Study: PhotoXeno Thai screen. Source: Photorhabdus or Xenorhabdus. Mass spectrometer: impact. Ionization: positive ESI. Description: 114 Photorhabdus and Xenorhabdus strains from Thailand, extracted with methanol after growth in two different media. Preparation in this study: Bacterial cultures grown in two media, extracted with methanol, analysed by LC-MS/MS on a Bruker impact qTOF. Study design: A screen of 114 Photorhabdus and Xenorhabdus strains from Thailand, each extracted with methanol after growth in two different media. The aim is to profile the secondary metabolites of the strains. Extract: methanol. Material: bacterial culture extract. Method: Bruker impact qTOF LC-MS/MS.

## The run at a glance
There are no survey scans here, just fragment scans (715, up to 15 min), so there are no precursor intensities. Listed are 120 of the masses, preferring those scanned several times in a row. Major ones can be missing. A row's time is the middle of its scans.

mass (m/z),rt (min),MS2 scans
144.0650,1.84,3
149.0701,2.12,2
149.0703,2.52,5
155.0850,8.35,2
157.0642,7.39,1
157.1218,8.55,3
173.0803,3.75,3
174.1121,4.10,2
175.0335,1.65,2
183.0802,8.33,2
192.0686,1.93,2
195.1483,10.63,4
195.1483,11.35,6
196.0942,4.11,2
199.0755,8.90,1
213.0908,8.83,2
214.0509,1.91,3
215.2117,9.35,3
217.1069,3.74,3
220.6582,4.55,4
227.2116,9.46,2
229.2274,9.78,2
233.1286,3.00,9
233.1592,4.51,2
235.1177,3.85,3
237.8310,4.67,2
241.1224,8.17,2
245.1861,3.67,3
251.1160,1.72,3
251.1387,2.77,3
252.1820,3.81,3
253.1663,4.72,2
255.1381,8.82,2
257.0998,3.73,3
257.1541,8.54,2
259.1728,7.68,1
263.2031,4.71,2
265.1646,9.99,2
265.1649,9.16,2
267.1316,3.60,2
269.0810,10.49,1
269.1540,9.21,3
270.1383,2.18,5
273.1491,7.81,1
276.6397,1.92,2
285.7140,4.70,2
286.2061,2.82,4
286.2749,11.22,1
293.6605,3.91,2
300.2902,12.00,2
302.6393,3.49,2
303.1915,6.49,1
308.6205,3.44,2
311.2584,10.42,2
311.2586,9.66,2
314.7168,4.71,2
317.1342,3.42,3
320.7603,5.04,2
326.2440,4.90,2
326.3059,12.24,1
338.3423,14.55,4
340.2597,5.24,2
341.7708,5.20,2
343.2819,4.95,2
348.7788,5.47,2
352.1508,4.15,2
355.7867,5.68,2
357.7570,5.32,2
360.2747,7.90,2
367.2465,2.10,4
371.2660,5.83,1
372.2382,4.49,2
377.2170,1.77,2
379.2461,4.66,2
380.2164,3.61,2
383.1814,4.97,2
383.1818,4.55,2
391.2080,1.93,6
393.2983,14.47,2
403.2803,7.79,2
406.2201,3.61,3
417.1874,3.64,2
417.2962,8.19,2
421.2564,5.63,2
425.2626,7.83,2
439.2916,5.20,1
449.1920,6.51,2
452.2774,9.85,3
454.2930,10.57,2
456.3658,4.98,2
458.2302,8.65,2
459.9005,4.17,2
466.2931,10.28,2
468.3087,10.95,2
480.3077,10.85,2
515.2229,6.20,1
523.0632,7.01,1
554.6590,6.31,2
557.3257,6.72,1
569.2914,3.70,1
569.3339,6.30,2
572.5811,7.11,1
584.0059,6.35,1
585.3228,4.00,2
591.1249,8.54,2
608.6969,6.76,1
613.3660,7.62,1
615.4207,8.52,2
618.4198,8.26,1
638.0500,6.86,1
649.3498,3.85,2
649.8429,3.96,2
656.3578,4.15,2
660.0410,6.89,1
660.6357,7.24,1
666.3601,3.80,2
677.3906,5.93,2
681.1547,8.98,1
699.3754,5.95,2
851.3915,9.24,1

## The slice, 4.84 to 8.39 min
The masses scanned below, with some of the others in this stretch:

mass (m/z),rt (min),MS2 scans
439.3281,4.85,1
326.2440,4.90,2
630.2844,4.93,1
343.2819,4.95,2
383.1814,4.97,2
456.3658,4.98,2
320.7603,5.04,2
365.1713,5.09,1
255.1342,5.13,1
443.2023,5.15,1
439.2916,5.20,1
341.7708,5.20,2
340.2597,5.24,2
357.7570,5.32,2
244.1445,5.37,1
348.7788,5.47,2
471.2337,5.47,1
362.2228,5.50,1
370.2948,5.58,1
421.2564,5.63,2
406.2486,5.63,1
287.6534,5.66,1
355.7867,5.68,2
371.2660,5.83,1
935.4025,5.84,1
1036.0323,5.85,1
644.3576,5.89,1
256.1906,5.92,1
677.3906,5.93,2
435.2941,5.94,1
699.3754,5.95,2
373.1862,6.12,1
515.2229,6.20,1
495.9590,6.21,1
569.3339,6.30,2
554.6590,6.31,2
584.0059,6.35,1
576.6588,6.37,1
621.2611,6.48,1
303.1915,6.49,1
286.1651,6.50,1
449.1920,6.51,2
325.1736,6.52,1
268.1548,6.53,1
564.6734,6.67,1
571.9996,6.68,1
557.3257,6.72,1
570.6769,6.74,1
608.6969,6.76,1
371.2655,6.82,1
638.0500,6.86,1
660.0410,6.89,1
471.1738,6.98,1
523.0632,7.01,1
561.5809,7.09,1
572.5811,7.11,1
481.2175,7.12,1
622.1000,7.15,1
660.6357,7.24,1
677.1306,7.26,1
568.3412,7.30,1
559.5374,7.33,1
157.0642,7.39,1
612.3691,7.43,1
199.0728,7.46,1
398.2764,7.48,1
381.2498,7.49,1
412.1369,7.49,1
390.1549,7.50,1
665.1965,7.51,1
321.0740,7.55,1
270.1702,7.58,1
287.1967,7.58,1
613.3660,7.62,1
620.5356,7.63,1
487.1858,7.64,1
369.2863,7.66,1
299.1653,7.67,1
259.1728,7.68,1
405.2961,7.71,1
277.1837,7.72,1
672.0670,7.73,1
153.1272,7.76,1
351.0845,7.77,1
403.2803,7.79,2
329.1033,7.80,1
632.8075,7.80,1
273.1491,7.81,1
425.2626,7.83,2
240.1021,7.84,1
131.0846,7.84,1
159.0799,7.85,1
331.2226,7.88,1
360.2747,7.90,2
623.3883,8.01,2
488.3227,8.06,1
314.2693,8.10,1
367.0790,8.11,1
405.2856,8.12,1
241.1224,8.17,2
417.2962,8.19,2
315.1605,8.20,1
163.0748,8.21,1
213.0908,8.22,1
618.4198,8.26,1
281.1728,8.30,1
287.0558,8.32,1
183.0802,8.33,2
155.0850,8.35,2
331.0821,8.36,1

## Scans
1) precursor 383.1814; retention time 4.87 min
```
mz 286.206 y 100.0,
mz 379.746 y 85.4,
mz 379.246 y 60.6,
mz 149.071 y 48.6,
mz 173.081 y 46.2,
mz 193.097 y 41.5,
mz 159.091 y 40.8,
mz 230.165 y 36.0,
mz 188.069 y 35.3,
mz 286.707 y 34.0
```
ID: Likely formula C18H26N2O7 ([M+H]+, ion C18H27N2O7+). A better scan would help confirm this.
Fragment ions:
149.071: C8H9N2O+
159.091: C10H11N2+
173.081: C8H13O4+
188.069: C11H10NO2+
193.097: C10H13N2O2+

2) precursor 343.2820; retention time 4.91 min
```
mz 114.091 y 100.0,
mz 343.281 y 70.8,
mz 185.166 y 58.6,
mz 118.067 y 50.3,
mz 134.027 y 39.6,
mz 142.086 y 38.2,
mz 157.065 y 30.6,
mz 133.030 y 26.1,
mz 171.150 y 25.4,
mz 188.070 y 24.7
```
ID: Ion formula probably C16H35N6O2+. A better scan would help confirm this.
Fragment ions:
114.091: C6H12NO+
142.086: C7H12NO2+
157.065: C11H9O+
171.150: C9H19N2O+
185.166: C10H21N2O+
188.070: C11H10NO2+
343.281: C16H35N6O2+ precursor

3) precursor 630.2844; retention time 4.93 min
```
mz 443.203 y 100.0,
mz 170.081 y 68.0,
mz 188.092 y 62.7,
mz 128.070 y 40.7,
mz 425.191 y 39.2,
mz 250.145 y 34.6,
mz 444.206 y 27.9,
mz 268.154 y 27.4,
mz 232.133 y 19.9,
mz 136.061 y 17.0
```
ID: Formula candidates: C31H45NNaO11+ 0.11; C40H40NO6+ 0.09. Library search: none.

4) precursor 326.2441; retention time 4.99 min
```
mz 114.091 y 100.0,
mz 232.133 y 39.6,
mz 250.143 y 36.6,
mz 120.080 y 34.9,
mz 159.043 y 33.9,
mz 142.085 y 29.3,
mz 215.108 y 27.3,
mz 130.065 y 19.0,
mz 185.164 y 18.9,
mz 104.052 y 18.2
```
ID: No formula scored well. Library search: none.

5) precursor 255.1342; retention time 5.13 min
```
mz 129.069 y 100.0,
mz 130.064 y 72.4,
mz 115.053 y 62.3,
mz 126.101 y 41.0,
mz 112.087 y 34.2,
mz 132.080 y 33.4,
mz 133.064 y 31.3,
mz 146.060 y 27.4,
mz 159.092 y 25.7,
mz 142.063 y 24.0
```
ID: No formula scored well. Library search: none.

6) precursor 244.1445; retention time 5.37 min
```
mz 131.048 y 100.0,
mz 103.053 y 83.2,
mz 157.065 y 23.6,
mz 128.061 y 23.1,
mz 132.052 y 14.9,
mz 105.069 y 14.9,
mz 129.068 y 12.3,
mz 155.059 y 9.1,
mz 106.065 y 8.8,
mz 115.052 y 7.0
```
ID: Formula candidates: C12H23NO2P+ 0.46; C14H18N3O+ 0.10. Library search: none.

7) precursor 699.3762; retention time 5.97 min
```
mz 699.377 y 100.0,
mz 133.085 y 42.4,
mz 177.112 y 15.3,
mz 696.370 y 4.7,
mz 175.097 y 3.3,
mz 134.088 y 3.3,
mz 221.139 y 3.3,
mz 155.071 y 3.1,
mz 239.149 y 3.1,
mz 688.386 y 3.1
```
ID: Formula candidates: C32H59O16+ 0.18. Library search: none.

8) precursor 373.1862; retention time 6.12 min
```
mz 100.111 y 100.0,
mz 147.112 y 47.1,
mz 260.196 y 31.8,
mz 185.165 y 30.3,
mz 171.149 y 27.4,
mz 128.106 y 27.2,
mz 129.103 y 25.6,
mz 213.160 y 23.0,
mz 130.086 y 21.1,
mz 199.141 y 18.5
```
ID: By mass alone: 100.111 C6H14N+. Formula candidates: C19H25N4O4+ 0.09. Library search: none.

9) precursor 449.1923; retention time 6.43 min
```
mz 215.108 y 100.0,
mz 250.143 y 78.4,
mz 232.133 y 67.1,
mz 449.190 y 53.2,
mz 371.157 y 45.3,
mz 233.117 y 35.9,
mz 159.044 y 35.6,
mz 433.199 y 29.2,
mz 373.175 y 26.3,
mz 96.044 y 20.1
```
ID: [M+H]+ of C22H28N2O8; a weak lead is CC(=O)NC1CC(=O)OC1C(O)C(=O)NC(CC(C)C)C1Cc2cccc(O)c2C(=O)O1 or something close to it.
Structure candidates for C22H28N2O8 [M+H]+, most likely first:
CC(=O)NC1CC(=O)OC1C(O)C(=O)NC(CC(C)C)C1Cc2cccc(O)c2C(=O)O1, p=0.42
other, p=0.58
Fragment ions:
96.044: C5H6NO+
159.044: C10H7O2+
215.108: C14H15O2+
232.133: C14H18NO2+
233.117: C14H17O3+
250.143: C14H20NO3+
371.157: C20H23N2O5+ loss of C2H6O3
373.175: C20H25N2O5+ loss of C2H4O3
449.190: C22H29N2O8+ precursor

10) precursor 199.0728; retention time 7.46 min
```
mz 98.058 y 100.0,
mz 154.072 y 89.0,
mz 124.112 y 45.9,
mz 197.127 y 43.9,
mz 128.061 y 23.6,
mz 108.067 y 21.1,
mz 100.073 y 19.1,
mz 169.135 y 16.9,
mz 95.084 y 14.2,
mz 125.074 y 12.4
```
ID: Losses from the precursor: C2H2O3 to 125.074. No formula scored well. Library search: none.

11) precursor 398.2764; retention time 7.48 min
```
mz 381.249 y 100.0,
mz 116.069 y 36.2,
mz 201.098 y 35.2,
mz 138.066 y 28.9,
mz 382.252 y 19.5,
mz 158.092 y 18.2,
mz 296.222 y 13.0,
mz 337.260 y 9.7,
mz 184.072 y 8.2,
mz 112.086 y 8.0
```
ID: Losses from the precursor: NH3 to 381.249. By mass alone: 116.069 C5H10NO2+. No formula scored well. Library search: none.

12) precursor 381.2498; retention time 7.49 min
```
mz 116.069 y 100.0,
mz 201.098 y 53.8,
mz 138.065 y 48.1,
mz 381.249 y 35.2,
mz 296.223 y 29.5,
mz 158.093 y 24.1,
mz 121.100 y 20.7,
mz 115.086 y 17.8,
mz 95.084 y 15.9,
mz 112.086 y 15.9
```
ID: By mass alone: 116.069 C5H10NO2+, 115.086 C5H11N2O+. No formula scored well. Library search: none.

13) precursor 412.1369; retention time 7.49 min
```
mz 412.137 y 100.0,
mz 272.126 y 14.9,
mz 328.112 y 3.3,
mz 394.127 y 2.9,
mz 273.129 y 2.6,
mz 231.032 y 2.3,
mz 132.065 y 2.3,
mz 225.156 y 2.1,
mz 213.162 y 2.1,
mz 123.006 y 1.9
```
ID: Likely formula C20H23NO7 ([M+Na]+, ion C20H23NNaO7+). A better scan would help confirm this.
Structure candidates for C20H23NO7 [M+Na]+, most likely first:
AI-77-F, CC(C)CC(NC(=O)C(O)C1C=CC(=O)O1)C1Cc2cccc(O)c2C(=O)O1, p=0.43
other, p=0.57
Fragment ions:
132.065: C5H10NO3+
394.127: C20H21NNaO6+ loss of H2O
412.137: C20H23NNaO7+ precursor

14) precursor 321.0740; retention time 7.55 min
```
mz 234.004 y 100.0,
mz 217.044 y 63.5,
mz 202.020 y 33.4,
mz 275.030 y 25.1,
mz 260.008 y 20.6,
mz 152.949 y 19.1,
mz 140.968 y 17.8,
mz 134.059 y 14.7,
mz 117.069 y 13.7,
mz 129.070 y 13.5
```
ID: Losses from the precursor: C2H6O to 275.030. Formula candidates: C11H17N2O7S+ 0.14. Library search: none.

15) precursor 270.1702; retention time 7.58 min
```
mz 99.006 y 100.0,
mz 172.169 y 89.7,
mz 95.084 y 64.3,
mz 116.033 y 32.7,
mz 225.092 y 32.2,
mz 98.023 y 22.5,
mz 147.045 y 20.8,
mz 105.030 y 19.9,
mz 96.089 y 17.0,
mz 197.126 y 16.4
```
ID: By mass alone: 116.033 C4H6NO3+. Formula candidates: C14H24NO4+ 0.16. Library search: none.

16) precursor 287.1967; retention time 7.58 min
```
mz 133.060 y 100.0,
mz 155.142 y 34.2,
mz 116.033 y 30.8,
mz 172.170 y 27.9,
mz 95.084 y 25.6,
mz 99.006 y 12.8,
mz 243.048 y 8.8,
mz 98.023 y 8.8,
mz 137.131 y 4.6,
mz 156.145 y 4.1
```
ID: Ion formula probably C14H27N2O4+. A better scan would help confirm this.
Structure candidates for C14H26N2O4 [M+H]+, most likely first:
Asn-C10:0, CCCCCCCCCC(=O)NC(CC(N)=O)C(=O)O (in silico), p=0.07
other, p=0.93
Fragment ions:
95.084: C7H11+
98.023: C4H4NO2+
99.006: C4H3O3+
116.033: C4H6NO3+
133.060: C4H9N2O3+
137.131: C10H17+
155.142: C10H19O+
172.170: C10H22NO+

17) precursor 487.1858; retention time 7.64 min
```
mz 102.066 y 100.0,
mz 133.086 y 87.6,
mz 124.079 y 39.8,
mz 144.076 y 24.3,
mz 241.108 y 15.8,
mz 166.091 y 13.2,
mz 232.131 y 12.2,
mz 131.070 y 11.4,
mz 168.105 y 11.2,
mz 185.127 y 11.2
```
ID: Ion formula probably C28H27N2O6+. A better scan would help confirm this.
Fragment ions:
131.070: C6H11O3+
185.127: C9H17N2O2+
232.131: C14H18NO2+

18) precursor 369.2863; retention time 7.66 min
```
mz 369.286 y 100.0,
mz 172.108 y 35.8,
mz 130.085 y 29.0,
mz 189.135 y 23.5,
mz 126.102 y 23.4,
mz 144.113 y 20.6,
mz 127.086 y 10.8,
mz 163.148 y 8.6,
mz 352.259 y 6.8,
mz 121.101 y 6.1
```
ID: Likely formula C19H36N4O3 ([M+H]+, ion C19H37N4O3+). Class: Carboxylic acids and derivatives.
Fragment ions:
121.101: C9H13+
126.102: C6H12N3+
127.086: C6H11N2O+
130.085: C6H12NO2+
144.113: C6H14N3O+
163.148: C12H19+
172.108: C7H14N3O2+
189.135: C7H17N4O2+
352.259: C19H34N3O3+ loss of NH3
369.286: C19H37N4O3+ precursor

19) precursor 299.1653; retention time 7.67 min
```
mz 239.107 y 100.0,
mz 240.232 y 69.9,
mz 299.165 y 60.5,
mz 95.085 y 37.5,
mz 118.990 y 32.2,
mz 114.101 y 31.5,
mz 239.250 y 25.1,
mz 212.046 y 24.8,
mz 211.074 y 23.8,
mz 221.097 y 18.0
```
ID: Ion formula probably C19H23O3+. A better scan would help confirm this.
Fragment ions:
95.085: C7H11+
211.074: C14H11O2+ loss of C5H12O
221.097: C16H13O+
239.107: C16H15O2+ loss of C3H8O
299.165: C19H23O3+ precursor

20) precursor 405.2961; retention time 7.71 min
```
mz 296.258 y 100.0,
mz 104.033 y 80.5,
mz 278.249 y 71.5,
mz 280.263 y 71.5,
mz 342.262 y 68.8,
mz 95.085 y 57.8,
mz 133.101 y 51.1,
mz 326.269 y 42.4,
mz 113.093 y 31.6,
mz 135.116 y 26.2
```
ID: Ion formula probably C20H41N2O6+. A better scan would help confirm this.
Fragment ions:
95.085: C7H11+
104.033: C3H6NO3+
133.101: C10H13+
135.116: C10H15+
278.249: C18H32NO+
280.263: C18H34NO+
296.258: C18H34NO2+
326.269: C19H36NO3+ loss of CH5NO3
342.262: C19H36NO4+ loss of CH5NO2

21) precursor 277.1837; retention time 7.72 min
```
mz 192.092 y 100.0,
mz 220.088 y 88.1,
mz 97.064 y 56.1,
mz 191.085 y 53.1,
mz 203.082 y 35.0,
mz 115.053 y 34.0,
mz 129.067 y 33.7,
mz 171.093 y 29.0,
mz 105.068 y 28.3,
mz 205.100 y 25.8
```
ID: No formula scored well. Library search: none.

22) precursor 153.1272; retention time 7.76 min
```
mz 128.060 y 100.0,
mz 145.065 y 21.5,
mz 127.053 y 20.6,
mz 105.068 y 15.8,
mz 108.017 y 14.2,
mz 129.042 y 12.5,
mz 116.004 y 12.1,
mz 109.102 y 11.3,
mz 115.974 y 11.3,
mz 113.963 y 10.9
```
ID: Ion formula probably C10H17O+. A better scan would help confirm this. Some main peaks are unassigned, so the spectrum may be mixed.

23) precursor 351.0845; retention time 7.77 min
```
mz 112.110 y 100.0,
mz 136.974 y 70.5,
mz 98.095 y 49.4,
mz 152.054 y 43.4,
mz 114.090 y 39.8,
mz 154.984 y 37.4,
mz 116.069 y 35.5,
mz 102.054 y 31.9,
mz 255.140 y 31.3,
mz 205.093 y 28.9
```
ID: Ion formula probably C18H16NaO6+. Another ion of the same compound would help confirm this. Some main peaks are unassigned, so the spectrum may be mixed.

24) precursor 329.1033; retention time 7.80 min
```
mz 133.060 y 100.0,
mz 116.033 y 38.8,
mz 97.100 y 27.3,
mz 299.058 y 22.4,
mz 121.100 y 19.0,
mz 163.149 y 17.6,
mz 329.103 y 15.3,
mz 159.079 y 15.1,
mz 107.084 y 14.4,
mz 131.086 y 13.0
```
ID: Ion formula probably C18H17O6+. A better scan would help confirm this.

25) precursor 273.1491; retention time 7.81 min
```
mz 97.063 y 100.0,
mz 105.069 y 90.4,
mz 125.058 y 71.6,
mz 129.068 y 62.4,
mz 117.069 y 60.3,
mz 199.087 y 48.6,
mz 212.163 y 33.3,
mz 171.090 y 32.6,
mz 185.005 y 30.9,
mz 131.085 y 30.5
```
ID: Ion formula probably C17H21O3+.

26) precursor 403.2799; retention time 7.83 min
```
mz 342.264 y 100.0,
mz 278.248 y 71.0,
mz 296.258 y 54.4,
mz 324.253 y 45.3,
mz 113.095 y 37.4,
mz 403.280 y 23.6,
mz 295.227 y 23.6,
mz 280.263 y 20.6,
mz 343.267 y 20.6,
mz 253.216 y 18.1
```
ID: Formula candidates: C20H39N2O6+ 0.10. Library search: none.

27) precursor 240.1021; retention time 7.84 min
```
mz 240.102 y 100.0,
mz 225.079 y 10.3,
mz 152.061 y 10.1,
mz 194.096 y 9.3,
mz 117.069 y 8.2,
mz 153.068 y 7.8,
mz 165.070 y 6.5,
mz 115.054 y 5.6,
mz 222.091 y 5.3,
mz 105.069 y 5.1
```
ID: Ion formula probably C15H14NO2+. A better scan would help confirm this.
Fragment ions:
105.069: C8H9+
115.054: C9H7+
117.069: C9H9+
153.068: C12H9+ loss of C3H5NO2
165.070: C13H9+ loss of C2H5NO2
194.096: C14H12N+ loss of CH2O2
222.091: C15H12NO+ loss of H2O
240.102: C15H14NO2+ precursor

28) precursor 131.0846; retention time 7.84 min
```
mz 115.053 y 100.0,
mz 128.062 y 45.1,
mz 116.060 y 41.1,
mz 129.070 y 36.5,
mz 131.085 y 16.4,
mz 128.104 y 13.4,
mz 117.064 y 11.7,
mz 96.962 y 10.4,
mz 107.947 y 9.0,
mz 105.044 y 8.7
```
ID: Ion formula probably C10H11+. Possibly formed in the source.
Fragment ions:
115.053: C9H7+ loss of CH4
131.085: C10H11+ precursor

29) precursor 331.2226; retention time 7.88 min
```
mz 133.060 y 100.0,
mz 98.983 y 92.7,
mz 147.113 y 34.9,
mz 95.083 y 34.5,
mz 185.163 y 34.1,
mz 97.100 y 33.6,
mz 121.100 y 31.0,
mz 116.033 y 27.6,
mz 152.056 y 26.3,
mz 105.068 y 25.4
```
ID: Likely formula C16H30N2O5 ([M+H]+, ion C16H31N2O5+). A better scan would help confirm this.
Fragment ions:
97.100: C7H13+
105.068: C8H9+
116.033: C4H6NO3+
121.100: C9H13+
133.060: C4H9N2O3+
147.113: C6H15N2O2+
152.056: C4H10NO5+
185.163: C10H21N2O+

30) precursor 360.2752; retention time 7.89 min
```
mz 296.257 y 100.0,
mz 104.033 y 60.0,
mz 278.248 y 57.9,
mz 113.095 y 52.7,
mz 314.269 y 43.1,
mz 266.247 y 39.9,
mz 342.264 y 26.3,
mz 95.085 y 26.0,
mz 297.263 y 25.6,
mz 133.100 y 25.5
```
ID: Likely formula C19H37NO5 ([M+H]+, ion C19H38NO5+).
Structure candidates for C19H37NO5 [M+H]+, most likely first:
2-amino-3-hydroxy-2-(hydroxymethyl)-12-oxooctadecanoic acid, CCCCCCC(=O)CCCCCCCCC(O)C(N)(CO)C(=O)O, p=0.43
CCCCCCCCCCCC=CCC(O)C(O)C(N)(CO)C(=O)O (in silico), p=0.03
other, p=0.54
Fragment ions:
95.085: C7H11+
104.033: C3H6NO3+
113.095: C7H13O+
133.100: C10H13+
266.247: C17H32NO+ loss of C2H6O4
278.248: C18H32NO+
296.257: C18H34NO2+ loss of CH2O2 + H2O
314.269: C18H36NO3+ loss of CH2O2
342.264: C19H36NO4+ loss of H2O

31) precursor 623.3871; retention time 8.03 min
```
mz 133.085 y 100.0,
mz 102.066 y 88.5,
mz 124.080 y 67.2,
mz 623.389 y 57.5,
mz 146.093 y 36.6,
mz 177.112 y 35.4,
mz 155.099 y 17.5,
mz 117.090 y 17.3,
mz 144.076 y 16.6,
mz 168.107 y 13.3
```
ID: Ion formula probably C34H56KN4O4+. Another ion of the same compound would help confirm this.
Fragment ions:
102.066: C3H8N3O+
117.090: C6H13O2+
144.076: C5H10N3O2+
623.389: C34H56KN4O4+ precursor

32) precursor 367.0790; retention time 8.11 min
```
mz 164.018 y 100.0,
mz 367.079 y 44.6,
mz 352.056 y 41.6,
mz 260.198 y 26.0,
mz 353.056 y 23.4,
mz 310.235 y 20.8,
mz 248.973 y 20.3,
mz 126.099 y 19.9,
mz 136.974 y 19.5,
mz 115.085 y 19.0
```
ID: The ion is C18H16NaO7+. Another ion of the same compound would help confirm this. Some main peaks are unassigned, so the spectrum may be mixed.

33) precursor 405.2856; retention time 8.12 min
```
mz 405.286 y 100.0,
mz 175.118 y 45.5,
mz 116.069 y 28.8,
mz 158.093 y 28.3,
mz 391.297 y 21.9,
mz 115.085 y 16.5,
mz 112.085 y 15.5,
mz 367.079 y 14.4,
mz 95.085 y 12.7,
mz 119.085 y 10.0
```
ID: Likely formula C22H36N4O3 ([M+H]+, ion C22H37N4O3+). A better scan would help confirm this.
Fragment ions:
95.085: C7H11+
112.085: C5H10N3+
115.085: C5H11N2O+
116.069: C5H10NO2+
119.085: C9H11+
158.093: C6H12N3O2+
175.118: C6H15N4O2+
405.286: C22H37N4O3+ precursor

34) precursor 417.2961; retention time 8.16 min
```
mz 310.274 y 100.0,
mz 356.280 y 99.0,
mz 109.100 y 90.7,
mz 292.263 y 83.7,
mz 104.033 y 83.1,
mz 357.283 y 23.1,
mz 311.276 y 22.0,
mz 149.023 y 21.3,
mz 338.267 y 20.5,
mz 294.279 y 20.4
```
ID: Likely formula C21H40N2O6 ([M+H]+, ion C21H41N2O6+).
Fragment ions:
104.033: C3H6NO3+
109.100: C8H13+
149.023: C8H5O3+
292.263: C19H34NO+
294.279: C19H36NO+
310.274: C19H36NO2+
338.267: C20H36NO3+ loss of CH5NO3
356.280: C20H38NO4+ loss of CH3NO2

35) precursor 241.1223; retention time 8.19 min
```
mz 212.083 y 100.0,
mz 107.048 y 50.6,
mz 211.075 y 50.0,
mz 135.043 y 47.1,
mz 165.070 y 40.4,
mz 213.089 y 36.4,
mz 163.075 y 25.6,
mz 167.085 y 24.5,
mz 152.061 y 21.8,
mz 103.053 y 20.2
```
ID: Ion formula probably C16H17O2+. Possibly formed in the source.
Fragment ions:
103.053: C8H7+
107.048: C7H7O+
135.043: C8H7O2+
163.075: C10H11O2+ loss of C6H6
165.070: C13H9+ loss of C3H8O2
167.085: C13H11+ loss of C3H6O2
211.075: C14H11O2+ loss of C2H6
213.089: C14H13O2+ loss of C2H4

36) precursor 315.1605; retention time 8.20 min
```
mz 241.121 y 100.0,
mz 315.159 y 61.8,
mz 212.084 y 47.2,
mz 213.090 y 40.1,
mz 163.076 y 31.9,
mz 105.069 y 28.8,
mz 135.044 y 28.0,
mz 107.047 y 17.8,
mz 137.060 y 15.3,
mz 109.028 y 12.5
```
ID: Ion formula probably C19H23O4+. A better scan would help confirm this.
Fragment ions:
105.069: C8H9+
107.047: C7H7O+
109.028: C6H5O2+
135.044: C8H7O2+
137.060: C8H9O2+
163.076: C10H11O2+
213.090: C14H13O2+
241.121: C16H17O2+ loss of C3H6O2
315.159: C19H23O4+ precursor

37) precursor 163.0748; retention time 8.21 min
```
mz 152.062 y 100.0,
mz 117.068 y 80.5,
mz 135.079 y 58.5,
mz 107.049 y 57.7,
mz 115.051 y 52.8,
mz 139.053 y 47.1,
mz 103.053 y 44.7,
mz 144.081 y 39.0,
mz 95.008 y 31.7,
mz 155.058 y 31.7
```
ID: Ion formula probably C10H11O2+. Some main peaks are unassigned, so the spectrum may be mixed.

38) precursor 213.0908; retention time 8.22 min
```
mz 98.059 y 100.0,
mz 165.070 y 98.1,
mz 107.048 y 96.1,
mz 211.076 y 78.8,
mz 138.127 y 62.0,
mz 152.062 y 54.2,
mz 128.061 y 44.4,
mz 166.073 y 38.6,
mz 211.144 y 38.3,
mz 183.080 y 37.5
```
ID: Ion formula probably C14H13O2+.
Fragment ions:
107.048: C7H7O+
165.070: C13H9+ loss of CH4O2
183.080: C13H11O+ loss of CH2O

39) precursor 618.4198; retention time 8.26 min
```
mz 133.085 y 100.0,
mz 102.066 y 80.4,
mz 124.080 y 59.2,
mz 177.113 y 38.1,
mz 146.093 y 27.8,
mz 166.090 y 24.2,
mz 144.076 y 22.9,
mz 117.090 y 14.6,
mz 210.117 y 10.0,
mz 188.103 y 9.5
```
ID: Ion formula probably C33H56N5O6+. A better scan would help confirm this.
Fragment ions:
102.066: C3H8N3O+
117.090: C6H13O2+
144.076: C5H10N3O2+
188.103: C7H14N3O3+
210.117: C5H16N5O4+

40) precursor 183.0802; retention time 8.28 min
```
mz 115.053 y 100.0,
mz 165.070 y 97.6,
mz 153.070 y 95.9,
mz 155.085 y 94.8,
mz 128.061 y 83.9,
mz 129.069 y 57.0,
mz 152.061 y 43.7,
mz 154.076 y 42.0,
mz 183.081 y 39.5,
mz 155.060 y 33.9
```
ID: The ion is C13H11O+.
Fragment ions:
115.053: C9H7+ loss of C4H4O
129.069: C10H9+ loss of C3H2O
153.070: C12H9+ loss of CH2O
155.085: C12H11+ loss of CO
165.070: C13H9+ loss of H2O
183.081: C13H11O+ precursor

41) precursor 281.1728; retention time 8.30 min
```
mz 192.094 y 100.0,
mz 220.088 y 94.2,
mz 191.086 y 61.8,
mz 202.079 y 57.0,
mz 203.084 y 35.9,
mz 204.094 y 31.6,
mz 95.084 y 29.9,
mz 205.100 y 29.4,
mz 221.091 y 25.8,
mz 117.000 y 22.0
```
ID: Formula candidates: C17H21N4+ 0.38. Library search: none.

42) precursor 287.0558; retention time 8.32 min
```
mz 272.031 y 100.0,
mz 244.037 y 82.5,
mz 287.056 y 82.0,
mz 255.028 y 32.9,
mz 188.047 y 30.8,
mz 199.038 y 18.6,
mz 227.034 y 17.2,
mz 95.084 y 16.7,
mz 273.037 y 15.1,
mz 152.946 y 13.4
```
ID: Losses from the precursor: CH4O to 255.028, C2H4O2 to 227.034. Formula candidates: C15H11O6+ 0.31. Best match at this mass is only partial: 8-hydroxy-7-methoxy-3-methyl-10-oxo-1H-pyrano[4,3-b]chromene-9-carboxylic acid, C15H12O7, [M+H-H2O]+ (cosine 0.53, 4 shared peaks).

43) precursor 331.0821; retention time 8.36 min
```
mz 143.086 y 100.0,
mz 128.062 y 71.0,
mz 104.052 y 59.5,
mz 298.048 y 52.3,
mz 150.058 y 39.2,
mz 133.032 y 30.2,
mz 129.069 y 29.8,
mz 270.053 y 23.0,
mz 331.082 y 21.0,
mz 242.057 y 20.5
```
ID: Formula candidates: C8H20N4O6PS+ 0.19. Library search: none.

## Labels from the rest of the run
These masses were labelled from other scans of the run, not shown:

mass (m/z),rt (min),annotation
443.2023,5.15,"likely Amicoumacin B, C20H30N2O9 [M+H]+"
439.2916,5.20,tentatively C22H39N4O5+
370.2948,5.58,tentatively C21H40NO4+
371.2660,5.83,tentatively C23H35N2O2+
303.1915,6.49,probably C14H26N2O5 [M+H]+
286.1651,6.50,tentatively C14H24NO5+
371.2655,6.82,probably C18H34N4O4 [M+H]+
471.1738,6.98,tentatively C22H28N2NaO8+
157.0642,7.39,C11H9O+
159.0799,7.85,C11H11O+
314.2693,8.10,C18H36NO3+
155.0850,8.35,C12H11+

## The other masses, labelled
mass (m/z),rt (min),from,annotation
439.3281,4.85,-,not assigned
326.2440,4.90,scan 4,not assigned
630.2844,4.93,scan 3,not assigned
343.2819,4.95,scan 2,tentatively C16H35N6O2+
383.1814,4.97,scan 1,probably C18H26N2O7 [M+H]+
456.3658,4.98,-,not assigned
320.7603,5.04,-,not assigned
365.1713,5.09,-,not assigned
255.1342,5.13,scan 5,not assigned
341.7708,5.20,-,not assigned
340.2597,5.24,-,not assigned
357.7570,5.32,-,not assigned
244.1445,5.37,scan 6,not assigned
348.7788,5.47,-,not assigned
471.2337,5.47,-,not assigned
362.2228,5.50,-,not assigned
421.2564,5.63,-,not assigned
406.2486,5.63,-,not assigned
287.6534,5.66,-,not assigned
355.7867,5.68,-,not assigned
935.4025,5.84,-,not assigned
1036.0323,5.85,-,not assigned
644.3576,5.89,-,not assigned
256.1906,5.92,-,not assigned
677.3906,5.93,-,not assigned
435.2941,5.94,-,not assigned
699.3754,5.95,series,"probably an ethoxylated polymer, in a series with steps of C2H4O"
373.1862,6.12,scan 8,not assigned
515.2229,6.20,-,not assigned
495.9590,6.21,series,"probably an ethoxylated polymer, in a series with steps of C2H4O"
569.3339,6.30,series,"probably an ethoxylated polymer, in a series with steps of C2H4O"
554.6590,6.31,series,"probably an ethoxylated polymer, in a series with steps of C2H4O"
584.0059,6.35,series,"probably an ethoxylated polymer, in a series with steps of C2H4O"
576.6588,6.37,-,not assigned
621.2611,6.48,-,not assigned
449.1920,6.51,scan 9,"tentatively CC(=O)NC1CC(=O)OC1C(O)C(=O)NC(CC(C)C)C1Cc2cccc(O)c2C(=O)O1 or an isomer, C22H28N2O8 [M+H]+"
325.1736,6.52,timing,probably [M+Na]+ of the molecule that gives 303.1915 (C14H26N2O5)
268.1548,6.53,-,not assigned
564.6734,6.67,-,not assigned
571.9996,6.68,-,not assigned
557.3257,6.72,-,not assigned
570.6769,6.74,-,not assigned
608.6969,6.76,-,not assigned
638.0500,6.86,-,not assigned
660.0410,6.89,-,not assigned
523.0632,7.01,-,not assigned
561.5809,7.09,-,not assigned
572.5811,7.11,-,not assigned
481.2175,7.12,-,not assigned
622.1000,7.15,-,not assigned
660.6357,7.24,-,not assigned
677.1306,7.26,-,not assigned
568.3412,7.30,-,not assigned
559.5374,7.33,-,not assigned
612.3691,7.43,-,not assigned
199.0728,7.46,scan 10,not assigned
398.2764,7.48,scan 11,not assigned
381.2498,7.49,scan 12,not assigned
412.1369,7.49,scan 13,probably C20H23NO7 [M+Na]+
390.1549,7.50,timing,probably [M+H]+ of the molecule that gives 412.1369 (C20H23NO7)
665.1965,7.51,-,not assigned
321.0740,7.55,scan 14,not assigned
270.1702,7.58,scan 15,not assigned
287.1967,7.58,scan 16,tentatively C14H27N2O4+
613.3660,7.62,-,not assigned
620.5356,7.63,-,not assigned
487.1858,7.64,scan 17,tentatively C28H27N2O6+
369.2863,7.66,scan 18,probably C19H36N4O3 [M+H]+
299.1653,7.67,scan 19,tentatively C19H23O3+
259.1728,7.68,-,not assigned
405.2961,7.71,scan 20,tentatively C20H41N2O6+
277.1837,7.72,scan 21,not assigned
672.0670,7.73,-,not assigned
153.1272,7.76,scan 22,tentatively C10H17O+ (the spectrum may be mixed)
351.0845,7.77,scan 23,tentatively C18H16NaO6+ (the spectrum may be mixed)
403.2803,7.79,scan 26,not assigned
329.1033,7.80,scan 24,tentatively C18H17O6+
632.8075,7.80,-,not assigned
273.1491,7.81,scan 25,tentatively C17H21O3+
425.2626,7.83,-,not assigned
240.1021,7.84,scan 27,tentatively C15H14NO2+
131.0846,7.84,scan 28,tentatively C10H11+
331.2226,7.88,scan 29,probably C16H30N2O5 [M+H]+
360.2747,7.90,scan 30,probably C19H37NO5 [M+H]+
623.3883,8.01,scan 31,tentatively C34H56KN4O4+
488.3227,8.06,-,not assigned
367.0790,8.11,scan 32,probably C18H16NaO7+ (the spectrum may be mixed)
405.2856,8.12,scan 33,probably C22H36N4O3 [M+H]+
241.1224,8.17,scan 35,tentatively C16H17O2+
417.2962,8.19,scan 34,probably C21H40N2O6 [M+H]+
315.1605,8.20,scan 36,tentatively C19H23O4+
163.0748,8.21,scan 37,tentatively C10H11O2+ (the spectrum may be mixed)
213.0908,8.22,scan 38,tentatively C14H13O2+
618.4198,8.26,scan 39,tentatively C33H56N5O6+
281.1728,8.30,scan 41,not assigned
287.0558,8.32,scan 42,not assigned
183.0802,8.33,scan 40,C13H11O+
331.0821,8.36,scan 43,not assigned

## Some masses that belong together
- At 6.49 min, 2 masses probably come from one molecule, C14H26N2O5: 303.1915 [M+H]+ and 325.1736 [M+Na]+.
- At 7.49 min, 2 masses probably come from one molecule, C20H23NO7: 412.1369 [M+Na]+ and 390.1549 [M+H]+.